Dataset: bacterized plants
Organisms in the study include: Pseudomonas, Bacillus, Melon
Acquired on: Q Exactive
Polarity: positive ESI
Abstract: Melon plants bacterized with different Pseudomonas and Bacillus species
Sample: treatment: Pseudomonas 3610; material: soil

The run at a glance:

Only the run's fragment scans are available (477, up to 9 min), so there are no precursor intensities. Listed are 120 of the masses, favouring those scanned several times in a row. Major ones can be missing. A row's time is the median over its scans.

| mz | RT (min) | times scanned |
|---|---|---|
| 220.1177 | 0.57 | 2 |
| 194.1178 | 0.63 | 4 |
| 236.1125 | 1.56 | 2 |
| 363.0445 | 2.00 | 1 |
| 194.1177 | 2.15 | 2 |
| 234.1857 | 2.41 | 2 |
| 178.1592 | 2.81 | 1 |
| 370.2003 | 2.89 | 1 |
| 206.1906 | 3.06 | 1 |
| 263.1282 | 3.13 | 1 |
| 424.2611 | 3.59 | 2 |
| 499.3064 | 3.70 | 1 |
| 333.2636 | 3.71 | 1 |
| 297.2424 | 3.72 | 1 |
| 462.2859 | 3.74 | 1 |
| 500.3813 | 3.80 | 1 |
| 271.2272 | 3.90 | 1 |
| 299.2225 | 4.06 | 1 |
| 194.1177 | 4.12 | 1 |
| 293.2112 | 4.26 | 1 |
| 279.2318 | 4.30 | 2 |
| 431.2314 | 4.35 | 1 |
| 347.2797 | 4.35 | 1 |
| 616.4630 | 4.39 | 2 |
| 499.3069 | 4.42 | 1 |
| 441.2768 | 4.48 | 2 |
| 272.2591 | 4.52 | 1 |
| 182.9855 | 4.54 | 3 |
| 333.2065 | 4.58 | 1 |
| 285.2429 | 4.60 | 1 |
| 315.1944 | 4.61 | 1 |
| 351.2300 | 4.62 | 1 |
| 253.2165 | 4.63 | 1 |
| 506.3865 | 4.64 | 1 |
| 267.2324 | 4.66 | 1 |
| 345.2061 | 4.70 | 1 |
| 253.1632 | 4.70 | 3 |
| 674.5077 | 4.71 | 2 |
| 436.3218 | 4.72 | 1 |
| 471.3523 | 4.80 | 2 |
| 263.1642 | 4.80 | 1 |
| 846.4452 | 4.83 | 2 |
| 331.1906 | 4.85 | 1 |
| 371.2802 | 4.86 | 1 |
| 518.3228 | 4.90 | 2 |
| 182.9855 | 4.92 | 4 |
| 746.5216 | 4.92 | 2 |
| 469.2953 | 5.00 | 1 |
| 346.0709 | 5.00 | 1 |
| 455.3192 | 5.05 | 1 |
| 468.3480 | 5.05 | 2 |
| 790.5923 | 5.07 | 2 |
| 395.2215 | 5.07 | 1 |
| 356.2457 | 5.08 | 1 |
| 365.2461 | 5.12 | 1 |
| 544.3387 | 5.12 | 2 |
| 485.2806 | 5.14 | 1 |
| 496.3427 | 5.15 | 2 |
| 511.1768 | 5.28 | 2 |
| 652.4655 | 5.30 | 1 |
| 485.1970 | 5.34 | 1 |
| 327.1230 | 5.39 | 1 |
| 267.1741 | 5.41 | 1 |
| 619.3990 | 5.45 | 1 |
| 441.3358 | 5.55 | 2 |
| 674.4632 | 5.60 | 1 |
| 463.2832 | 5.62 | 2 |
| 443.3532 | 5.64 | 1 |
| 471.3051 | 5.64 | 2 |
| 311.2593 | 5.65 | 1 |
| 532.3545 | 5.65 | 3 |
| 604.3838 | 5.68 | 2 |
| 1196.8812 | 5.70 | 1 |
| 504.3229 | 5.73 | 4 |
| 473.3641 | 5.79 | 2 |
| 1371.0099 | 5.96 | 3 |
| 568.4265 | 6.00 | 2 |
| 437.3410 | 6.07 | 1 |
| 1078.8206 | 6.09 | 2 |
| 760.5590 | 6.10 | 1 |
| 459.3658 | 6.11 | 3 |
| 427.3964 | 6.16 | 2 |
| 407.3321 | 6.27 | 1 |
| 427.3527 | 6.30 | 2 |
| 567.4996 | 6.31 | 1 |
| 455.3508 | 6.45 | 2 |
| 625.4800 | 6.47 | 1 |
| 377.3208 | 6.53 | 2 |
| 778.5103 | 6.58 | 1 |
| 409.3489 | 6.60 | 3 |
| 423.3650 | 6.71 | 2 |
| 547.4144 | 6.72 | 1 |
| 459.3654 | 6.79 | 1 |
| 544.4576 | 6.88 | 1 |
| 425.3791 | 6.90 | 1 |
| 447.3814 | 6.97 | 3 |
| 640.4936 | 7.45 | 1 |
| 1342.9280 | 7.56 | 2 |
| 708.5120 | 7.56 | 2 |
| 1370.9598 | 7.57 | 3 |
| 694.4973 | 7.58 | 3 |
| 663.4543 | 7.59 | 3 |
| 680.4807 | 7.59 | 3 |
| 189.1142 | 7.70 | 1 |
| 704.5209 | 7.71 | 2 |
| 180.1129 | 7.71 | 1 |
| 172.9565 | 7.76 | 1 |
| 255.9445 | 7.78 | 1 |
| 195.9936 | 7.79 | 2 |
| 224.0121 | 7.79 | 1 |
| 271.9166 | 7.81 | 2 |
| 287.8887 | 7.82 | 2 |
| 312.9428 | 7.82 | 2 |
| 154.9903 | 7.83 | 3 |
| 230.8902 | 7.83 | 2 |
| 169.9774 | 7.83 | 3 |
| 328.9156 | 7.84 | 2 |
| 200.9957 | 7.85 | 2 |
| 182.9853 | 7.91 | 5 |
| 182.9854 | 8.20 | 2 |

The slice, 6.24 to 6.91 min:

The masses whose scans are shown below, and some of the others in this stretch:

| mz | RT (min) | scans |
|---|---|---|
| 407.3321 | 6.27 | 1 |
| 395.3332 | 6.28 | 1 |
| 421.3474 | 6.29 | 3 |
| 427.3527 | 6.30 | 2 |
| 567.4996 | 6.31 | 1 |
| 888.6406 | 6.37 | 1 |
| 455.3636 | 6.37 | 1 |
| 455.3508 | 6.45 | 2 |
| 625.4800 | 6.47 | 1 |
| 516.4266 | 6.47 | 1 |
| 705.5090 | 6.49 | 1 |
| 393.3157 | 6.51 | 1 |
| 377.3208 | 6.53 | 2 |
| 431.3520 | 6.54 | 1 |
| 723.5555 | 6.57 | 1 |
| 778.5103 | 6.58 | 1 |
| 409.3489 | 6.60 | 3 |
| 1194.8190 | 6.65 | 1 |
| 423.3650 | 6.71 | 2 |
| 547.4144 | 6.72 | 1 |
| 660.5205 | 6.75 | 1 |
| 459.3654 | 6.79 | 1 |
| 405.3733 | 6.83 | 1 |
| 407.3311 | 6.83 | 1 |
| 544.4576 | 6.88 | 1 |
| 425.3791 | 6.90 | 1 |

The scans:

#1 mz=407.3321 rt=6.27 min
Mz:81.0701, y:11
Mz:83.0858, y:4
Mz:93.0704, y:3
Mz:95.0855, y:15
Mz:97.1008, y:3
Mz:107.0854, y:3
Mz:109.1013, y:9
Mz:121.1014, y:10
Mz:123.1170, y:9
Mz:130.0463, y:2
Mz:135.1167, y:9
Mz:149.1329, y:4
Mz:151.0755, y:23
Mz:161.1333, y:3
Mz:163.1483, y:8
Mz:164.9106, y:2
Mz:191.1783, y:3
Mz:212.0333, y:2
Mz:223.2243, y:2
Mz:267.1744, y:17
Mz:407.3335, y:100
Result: By mass alone: 163.1483 C12H19+, 161.1333 C12H17+, 149.1329 C11H17+, 135.1167 C10H15+, 123.1170 C9H15+, 109.1013 C8H13+, 107.0854 C8H11+, 97.1008 C7H13+, 95.0855 C7H11+, 93.0704 C7H9+, 83.0858 C6H11+, 81.0701 C6H9+. No formula scored well. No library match.

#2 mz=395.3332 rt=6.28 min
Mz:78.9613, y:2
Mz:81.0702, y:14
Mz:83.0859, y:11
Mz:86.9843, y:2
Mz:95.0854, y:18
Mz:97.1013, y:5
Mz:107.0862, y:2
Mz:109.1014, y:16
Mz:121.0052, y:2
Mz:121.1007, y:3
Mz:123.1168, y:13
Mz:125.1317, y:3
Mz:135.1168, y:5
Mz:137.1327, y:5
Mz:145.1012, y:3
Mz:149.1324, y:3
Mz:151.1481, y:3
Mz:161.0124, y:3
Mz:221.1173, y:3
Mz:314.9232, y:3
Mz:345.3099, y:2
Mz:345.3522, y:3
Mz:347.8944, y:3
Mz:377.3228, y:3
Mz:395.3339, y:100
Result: Tentative composition C28H43O+. This spectrum alone may not be enough to confirm it. (p = 0.69).
Annotated peaks:
81.0702 C6H9+
83.0859 C6H11+
95.0854 C7H11+
97.1013 C7H13+
107.0862 C8H11+
109.1014 C8H13+
123.1168 C9H15+
125.1317 C9H17+
135.1168 C10H15+
137.1327 C10H17+
145.1012 C11H13+
149.1324 C11H17+
151.1481 C11H19+
377.3228 C28H41+ loss of H2O
395.3339 precursor

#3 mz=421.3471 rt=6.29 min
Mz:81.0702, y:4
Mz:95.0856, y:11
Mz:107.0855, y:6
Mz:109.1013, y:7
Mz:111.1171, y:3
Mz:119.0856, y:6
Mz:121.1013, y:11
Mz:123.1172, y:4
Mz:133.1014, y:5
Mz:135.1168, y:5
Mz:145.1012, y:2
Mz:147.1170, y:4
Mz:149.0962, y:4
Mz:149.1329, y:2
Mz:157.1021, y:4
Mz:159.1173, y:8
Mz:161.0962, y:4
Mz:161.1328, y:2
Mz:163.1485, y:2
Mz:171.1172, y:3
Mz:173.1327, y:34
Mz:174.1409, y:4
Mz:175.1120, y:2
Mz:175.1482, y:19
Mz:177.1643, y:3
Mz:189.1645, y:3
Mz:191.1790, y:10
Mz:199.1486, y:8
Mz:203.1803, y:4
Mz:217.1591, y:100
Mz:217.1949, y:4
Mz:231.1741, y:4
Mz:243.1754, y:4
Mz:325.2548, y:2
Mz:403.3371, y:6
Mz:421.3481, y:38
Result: The ion is C30H45O+. (p = 0.98).
Annotated peaks:
81.0702 C6H9+
95.0856 C7H11+
107.0855 C8H11+
109.1013 C8H13+
119.0856 C9H11+
133.1014 C10H13+
135.1168 C10H15+
147.1170 C11H15+
159.1173 C12H15+
173.1327 C13H17+
175.1482 C13H19+
191.1790 C14H23+
199.1486 C15H19+
203.1803 C15H23+
217.1591 C15H21O+
231.1741 C16H23O+
403.3371 C30H43+ loss of H2O
421.3481 precursor

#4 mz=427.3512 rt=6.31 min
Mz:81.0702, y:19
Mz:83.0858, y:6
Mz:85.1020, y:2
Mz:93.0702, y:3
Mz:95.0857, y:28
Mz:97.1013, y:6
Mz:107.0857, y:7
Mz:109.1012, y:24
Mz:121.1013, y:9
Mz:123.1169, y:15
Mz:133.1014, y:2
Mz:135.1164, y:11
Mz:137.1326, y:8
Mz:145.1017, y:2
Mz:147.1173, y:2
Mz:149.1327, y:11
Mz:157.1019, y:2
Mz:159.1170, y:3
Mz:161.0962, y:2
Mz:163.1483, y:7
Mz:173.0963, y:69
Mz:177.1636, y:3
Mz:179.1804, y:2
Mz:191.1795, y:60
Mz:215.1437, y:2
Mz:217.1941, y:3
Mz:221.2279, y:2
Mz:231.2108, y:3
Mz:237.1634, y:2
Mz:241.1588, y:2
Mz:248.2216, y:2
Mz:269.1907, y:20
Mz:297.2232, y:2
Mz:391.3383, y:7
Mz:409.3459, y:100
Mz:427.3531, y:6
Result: By mass alone: 163.1483 C12H19+, 149.1327 C11H17+, 137.1326 C10H17+, 135.1164 C10H15+, 123.1169 C9H15+, 109.1012 C8H13+, 107.0857 C8H11+, 97.1013 C7H13+, 95.0857 C7H11+, 83.0858 C6H11+, 81.0702 C6H9+. No formula scored well. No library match.

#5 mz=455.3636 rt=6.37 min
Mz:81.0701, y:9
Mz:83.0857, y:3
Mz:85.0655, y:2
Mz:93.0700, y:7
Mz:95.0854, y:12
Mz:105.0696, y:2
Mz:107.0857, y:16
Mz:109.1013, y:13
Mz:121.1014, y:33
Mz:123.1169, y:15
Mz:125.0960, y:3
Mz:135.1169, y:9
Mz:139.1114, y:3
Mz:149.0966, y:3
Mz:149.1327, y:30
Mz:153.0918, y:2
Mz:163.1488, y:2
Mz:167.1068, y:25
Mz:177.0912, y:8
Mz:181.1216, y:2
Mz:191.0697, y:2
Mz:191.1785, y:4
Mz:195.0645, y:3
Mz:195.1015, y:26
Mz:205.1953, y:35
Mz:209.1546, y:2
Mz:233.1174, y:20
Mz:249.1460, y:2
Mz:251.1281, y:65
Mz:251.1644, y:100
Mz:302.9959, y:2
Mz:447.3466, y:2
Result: By mass alone: 149.1327 C11H17+, 135.1169 C10H15+, 123.1169 C9H15+, 109.1013 C8H13+, 107.0857 C8H11+, 95.0854 C7H11+, 93.0700 C7H9+, 81.0701 C6H9+. No formula scored well. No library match.

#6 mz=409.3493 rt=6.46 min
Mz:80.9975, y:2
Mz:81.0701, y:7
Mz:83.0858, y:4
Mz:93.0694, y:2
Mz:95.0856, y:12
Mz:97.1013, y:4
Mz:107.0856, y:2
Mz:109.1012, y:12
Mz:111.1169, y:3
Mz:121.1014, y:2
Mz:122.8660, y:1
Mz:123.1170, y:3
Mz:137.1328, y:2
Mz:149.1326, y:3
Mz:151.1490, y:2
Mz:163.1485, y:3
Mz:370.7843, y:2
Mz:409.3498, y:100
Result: By mass alone: 163.1485 C12H19+, 151.1490 C11H19+, 149.1326 C11H17+, 137.1328 C10H17+, 123.1170 C9H15+, 111.1169 C8H15+, 109.1012 C8H13+, 107.0856 C8H11+, 97.1013 C7H13+, 95.0856 C7H11+, 93.0694 C7H9+, 83.0858 C6H11+, 81.0701 C6H9+. Candidate ion formulas, none certain: C29H45O+, score 0.26. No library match.

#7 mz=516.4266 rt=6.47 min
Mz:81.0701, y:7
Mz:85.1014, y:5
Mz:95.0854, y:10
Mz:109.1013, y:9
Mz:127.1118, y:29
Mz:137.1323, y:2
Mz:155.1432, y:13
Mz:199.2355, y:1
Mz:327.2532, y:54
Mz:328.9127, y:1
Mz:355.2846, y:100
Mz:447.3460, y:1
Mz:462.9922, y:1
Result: C29H58NO6+; most likely C29H54O6 as [M+NH4]+. No structure assigned. (p = 0.97).
Annotated peaks:
81.0701 C6H9+
85.1014 C6H13+
95.0854 C7H11+
109.1013 C8H13+
127.1118 C8H15O+
155.1432 C10H19O+
327.2532 C19H35O4+
355.2846 C21H39O4+

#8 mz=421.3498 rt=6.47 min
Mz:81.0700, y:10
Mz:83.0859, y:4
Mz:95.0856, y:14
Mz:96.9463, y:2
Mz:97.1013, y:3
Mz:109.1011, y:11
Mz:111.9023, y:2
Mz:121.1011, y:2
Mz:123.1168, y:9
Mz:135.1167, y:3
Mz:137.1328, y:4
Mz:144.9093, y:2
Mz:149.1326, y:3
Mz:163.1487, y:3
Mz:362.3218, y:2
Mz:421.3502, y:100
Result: Tentative composition C30H45O+. A better scan would help confirm this. (p = 0.89).
Annotated peaks:
81.0700 C6H9+
83.0859 C6H11+
95.0856 C7H11+
97.1013 C7H13+
109.1011 C8H13+
123.1168 C9H15+
135.1167 C10H15+
137.1328 C10H17+
149.1326 C11H17+
163.1487 C12H19+
421.3502 precursor

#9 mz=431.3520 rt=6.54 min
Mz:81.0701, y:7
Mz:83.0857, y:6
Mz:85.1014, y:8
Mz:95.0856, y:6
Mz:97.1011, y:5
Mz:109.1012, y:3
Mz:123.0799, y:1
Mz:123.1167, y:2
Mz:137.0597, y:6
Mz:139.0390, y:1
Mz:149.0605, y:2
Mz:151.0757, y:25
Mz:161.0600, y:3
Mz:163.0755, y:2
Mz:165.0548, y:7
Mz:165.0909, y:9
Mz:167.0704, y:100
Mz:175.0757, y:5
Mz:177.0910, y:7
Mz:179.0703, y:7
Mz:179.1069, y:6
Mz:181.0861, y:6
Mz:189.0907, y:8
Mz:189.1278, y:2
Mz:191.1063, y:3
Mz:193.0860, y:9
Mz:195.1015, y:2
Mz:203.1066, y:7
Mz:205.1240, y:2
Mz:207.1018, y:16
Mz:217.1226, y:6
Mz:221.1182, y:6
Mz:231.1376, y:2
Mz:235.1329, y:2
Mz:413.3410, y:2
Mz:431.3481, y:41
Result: The ion is C28H47O3+. (p = 0.99).
Annotated peaks:
81.0701 C6H9+
83.0857 C6H11+
85.1014 C6H13+
95.0856 C7H11+
97.1011 C7H13+
137.0597 C8H9O2+
151.0757 C9H11O2+
165.0548 C9H9O3+
165.0909 C10H13O2+
167.0704 C9H11O3+
175.0757 C11H11O2+
177.0910 C11H13O2+
179.0703 C10H11O3+
179.1069 C11H15O2+
181.0861 C10H13O3+
189.0907 C12H13O2+
193.0860 C11H13O3+
203.1066 C13H15O2+
207.1018 C12H15O3+
217.1226 C14H17O2+
221.1182 C13H17O3+
431.3481 precursor

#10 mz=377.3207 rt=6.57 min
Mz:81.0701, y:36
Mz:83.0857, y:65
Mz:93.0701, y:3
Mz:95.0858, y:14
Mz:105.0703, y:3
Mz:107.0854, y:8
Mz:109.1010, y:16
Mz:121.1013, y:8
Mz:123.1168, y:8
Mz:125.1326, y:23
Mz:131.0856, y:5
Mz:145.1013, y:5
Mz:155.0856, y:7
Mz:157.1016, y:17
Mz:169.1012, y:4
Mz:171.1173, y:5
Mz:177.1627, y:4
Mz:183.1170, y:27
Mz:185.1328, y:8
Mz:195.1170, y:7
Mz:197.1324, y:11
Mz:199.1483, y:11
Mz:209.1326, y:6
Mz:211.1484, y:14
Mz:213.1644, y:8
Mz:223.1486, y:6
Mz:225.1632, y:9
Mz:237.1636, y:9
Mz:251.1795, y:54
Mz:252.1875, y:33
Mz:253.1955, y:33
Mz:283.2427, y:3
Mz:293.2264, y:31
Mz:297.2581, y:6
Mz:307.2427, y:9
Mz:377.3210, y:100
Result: The ion is C28H41+. (p = 0.94).
Candidates, with the chance of each:
10% CC(C)C(C)C=CC(C)C1CCC2C3=CC=C4C=CCCC4(C)C3=CCC21C as [M+H]+
3% 1alpha-hydroxyvitamin D2, C=C1C(=CC=C2CCCC3(C)C2CCC3C(C)C=CC(C)C(C)C)CC(O)CC1O as [M+H-2H2O]+
87% other
Annotated peaks:
81.0701 C6H9+
83.0857 C6H11+
93.0701 C7H9+
95.0858 C7H11+
105.0703 C8H9+
107.0854 C8H11+
109.1010 C8H13+
123.1168 C9H15+
125.1326 C9H17+
131.0856 C10H11+
145.1013 C11H13+
155.0856 C12H11+
157.1016 C12H13+
169.1012 C13H13+
171.1173 C13H15+
177.1627 C13H21+
183.1170 C14H15+
185.1328 C14H17+
195.1170 C15H15+
197.1324 C15H17+
199.1483 C15H19+
209.1326 C16H17+
211.1484 C16H19+
213.1644 C16H21+
223.1486 C17H19+
225.1632 C17H21+
237.1636 C18H21+
251.1795 C19H23+
252.1875 C19H24+•
253.1955 C19H25+
283.2427 C21H31+ loss of C7H10
293.2264 C22H29+ loss of C6H12
297.2581 C22H33+ loss of C6H8
307.2427 C23H31+ loss of C5H10
377.3210 precursor

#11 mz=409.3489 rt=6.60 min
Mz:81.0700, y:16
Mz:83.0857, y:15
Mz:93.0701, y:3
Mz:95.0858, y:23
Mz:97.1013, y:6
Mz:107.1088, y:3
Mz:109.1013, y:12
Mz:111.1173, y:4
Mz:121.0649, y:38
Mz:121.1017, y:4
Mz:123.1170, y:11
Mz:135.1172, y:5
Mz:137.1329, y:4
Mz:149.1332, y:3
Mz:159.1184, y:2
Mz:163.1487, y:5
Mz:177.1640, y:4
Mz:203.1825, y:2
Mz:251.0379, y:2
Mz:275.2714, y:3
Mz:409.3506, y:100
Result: Candidate ion formulas, none certain: C29H45O+, score 0.52. If C29H45O+: peaks explained: 177.1640 C13H21+, 163.1487 C12H19+, 149.1332 C11H17+, 137.1329 C10H17+, 135.1172 C10H15+, 123.1170 C9H15+, 121.0649 C8H9O+, 111.1173 C8H15+, 109.1013 C8H13+, 97.1013 C7H13+, 95.0858 C7H11+, 93.0701 C7H9+, 83.0857 C6H11+, 81.0700 C6H9+. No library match.

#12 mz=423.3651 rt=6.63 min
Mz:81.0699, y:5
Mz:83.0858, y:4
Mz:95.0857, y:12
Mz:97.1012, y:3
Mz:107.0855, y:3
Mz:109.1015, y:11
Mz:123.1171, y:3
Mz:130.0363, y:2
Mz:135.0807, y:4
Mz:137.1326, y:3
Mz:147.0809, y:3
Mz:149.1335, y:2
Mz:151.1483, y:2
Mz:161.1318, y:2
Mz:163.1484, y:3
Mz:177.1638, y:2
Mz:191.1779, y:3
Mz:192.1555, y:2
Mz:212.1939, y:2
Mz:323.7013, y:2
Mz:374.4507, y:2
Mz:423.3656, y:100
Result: By mass alone: 163.1484 C12H19+, 151.1483 C11H19+, 149.1335 C11H17+, 137.1326 C10H17+, 123.1171 C9H15+, 109.1015 C8H13+, 107.0855 C8H11+, 97.1012 C7H13+, 95.0857 C7H11+, 83.0858 C6H11+, 81.0699 C6H9+. Candidate ion formulas, none certain: C30H47O+, score 0.38. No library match.

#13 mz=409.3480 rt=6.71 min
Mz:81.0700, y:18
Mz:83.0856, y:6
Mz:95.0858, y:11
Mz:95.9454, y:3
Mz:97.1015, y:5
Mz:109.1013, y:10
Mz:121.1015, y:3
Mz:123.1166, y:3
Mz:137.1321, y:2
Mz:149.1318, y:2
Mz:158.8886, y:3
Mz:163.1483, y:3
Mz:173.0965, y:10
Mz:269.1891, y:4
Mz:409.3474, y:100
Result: C29H45O+; most likely C29H44O as [M+H]+. No structure assigned. A better scan would help confirm this. (p = 0.85).
Candidates for C29H44O [M+H]+, with the chance of each:
43% CCC(C=CC(C)C1CCC2C3CCC4=CC(=O)C=CC4(C)C3CCC12C)C(C)C
6% CCC(C=CC(C)C1CCC2C3CCC4=CC=CC(=O)C4(C)C3CCC12C)C(C)C
3% CCC(C=CC(C)C1CCC2C3CC(=O)C4=CC=CCC4(C)C3CCC12C)C(C)C
48% other
Annotated peaks:
81.0700 C6H9+
83.0856 C6H11+
95.0858 C7H11+
97.1015 C7H13+
109.1013 C8H13+
123.1166 C9H15+
137.1321 C10H17+
149.1318 C11H17+
163.1483 C12H19+
173.0965 C12H13O+
269.1891 C19H25O+
409.3474 precursor

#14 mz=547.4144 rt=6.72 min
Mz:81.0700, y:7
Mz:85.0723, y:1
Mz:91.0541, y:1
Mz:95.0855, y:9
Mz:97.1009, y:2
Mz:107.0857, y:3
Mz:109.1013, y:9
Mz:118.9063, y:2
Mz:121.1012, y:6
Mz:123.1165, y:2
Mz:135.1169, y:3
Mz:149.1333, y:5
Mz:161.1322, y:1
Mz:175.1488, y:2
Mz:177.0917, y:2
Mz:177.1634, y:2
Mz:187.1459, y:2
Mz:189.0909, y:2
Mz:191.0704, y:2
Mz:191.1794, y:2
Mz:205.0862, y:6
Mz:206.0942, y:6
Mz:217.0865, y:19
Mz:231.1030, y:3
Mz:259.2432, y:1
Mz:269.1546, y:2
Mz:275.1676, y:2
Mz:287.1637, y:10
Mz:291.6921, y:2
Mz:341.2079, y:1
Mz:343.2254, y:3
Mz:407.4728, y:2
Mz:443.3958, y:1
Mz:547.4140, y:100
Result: By mass alone: 161.1322 C12H17+, 149.1333 C11H17+, 135.1169 C10H15+, 123.1165 C9H15+, 109.1013 C8H13+, 107.0857 C8H11+, 97.1009 C7H13+, 95.0855 C7H11+, 91.0541 C7H7+, 81.0700 C6H9+. Candidate ion formulas, none certain: C37H55O3+, score 0.39; C29H59N2O5S+, score 0.28. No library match.

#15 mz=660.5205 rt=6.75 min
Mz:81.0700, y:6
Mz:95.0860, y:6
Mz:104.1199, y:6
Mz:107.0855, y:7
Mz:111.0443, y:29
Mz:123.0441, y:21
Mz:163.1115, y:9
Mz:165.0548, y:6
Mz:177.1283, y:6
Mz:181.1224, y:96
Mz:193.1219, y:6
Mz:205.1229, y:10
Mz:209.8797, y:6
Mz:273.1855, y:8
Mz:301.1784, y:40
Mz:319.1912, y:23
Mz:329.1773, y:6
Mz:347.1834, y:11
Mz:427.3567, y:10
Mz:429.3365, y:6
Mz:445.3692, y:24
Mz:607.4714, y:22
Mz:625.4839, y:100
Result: C40H70NO6+; most likely C40H66O6 as [M+NH4]+. No structure assigned. (p = 0.95).
Annotated peaks:
81.0700 C6H9+
95.0860 C7H11+
107.0855 C8H11+
111.0443 C6H7O2+
123.0441 C7H7O2+
163.1115 C11H15O+
165.0548 C9H9O3+
177.1283 C12H17O+
181.1224 C11H17O2+
193.1219 C12H17O2+
205.1229 C13H17O2+
273.1855 C18H25O2+
301.1784 C19H25O3+
319.1912 C19H27O4+
347.1834 C20H27O5+
427.3567 C29H47O2+
429.3365 C28H45O3+
445.3692 C29H49O3+
607.4714 C40H63O4+ loss of 2 H2O + NH3
625.4839 C40H65O5+ loss of H2O + NH3

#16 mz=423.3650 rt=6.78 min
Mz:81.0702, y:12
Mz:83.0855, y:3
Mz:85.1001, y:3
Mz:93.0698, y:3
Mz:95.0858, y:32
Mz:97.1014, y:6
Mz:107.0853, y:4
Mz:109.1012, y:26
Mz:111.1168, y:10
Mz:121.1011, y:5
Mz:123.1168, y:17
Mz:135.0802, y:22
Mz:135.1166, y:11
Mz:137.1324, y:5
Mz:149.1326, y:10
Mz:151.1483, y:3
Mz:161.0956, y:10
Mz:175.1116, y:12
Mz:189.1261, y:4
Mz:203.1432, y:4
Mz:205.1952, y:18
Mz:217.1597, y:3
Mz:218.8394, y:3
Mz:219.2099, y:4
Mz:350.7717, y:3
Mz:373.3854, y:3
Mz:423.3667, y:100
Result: Candidate ion formulas, none certain: C30H47O+, score 0.55. If C30H47O+: assigned product ions: 219.2099 C16H27+, 217.1597 C15H21O+, 205.1952 C15H25+, 203.1432 C14H19O+, 175.1116 C12H15O+, 161.0956 C11H13O+, 151.1483 C11H19+, 149.1326 C11H17+, 137.1324 C10H17+, 135.1166 C10H15+, 135.0802 C9H11O+, 123.1168 C9H15+, 111.1168 C8H15+, 109.1012 C8H13+, 107.0853 C8H11+, 97.1014 C7H13+, 95.0858 C7H11+, 93.0698 C7H9+, 85.1001 C6H13+, 83.0855 C6H11+, 81.0702 C6H9+. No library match.

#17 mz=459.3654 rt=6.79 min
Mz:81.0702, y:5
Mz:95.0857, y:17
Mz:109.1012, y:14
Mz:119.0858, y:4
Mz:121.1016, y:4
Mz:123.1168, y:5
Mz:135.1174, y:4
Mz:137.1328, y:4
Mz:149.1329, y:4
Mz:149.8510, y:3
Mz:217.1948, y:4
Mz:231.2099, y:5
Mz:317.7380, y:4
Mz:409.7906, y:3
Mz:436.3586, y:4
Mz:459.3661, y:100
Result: By mass alone: 149.1329 C11H17+, 137.1328 C10H17+, 135.1174 C10H15+, 123.1168 C9H15+, 119.0858 C9H11+, 109.1012 C8H13+, 95.0857 C7H11+, 81.0702 C6H9+. Candidate ion formulas, none certain: C33H47O+, score 0.34; C30H51OS+, score 0.16; C26H51O6+, score 0.11. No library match.

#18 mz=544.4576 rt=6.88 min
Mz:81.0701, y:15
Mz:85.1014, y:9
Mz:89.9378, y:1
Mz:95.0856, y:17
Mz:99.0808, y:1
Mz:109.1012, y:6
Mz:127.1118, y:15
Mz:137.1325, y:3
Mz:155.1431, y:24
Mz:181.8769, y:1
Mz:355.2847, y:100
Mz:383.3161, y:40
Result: C31H62NO6+; most likely C31H58O6 as [M+NH4]+. No structure assigned. (p = 0.97).
Annotated peaks:
81.0701 C6H9+
85.1014 C6H13+
95.0856 C7H11+
109.1012 C8H13+
127.1118 C8H15O+
155.1431 C10H19O+
355.2847 C21H39O4+
383.3161 C23H43O4+

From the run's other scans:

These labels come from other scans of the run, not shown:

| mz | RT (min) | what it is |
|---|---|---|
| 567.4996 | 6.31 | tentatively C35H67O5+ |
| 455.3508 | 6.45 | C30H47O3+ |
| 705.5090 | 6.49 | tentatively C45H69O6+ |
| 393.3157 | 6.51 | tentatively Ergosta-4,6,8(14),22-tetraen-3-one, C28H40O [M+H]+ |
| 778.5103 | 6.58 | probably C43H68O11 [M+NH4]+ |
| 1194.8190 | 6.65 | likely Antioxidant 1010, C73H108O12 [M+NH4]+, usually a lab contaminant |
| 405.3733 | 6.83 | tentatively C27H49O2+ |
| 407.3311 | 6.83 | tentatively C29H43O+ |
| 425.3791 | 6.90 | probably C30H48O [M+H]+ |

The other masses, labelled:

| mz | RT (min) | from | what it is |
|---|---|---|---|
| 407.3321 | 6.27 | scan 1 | not assigned |
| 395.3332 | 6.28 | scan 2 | tentatively C28H43O+ |
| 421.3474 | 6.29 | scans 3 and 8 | C30H45O+ |
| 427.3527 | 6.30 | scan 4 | not assigned |
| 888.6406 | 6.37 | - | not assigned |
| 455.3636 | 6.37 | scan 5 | not assigned |
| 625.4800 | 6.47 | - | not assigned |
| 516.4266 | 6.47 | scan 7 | probably C29H54O6 [M+NH4]+ |
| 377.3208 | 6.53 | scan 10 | C28H41+ |
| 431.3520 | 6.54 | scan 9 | C28H47O3+ |
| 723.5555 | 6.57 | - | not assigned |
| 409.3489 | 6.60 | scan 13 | probably C29H44O [M+H]+ |
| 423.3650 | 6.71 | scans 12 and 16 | not assigned |
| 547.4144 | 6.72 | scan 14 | not assigned |
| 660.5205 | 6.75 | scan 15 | probably C40H66O6 [M+NH4]+ |
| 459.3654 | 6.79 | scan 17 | not assigned |
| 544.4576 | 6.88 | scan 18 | probably C31H58O6 [M+NH4]+ |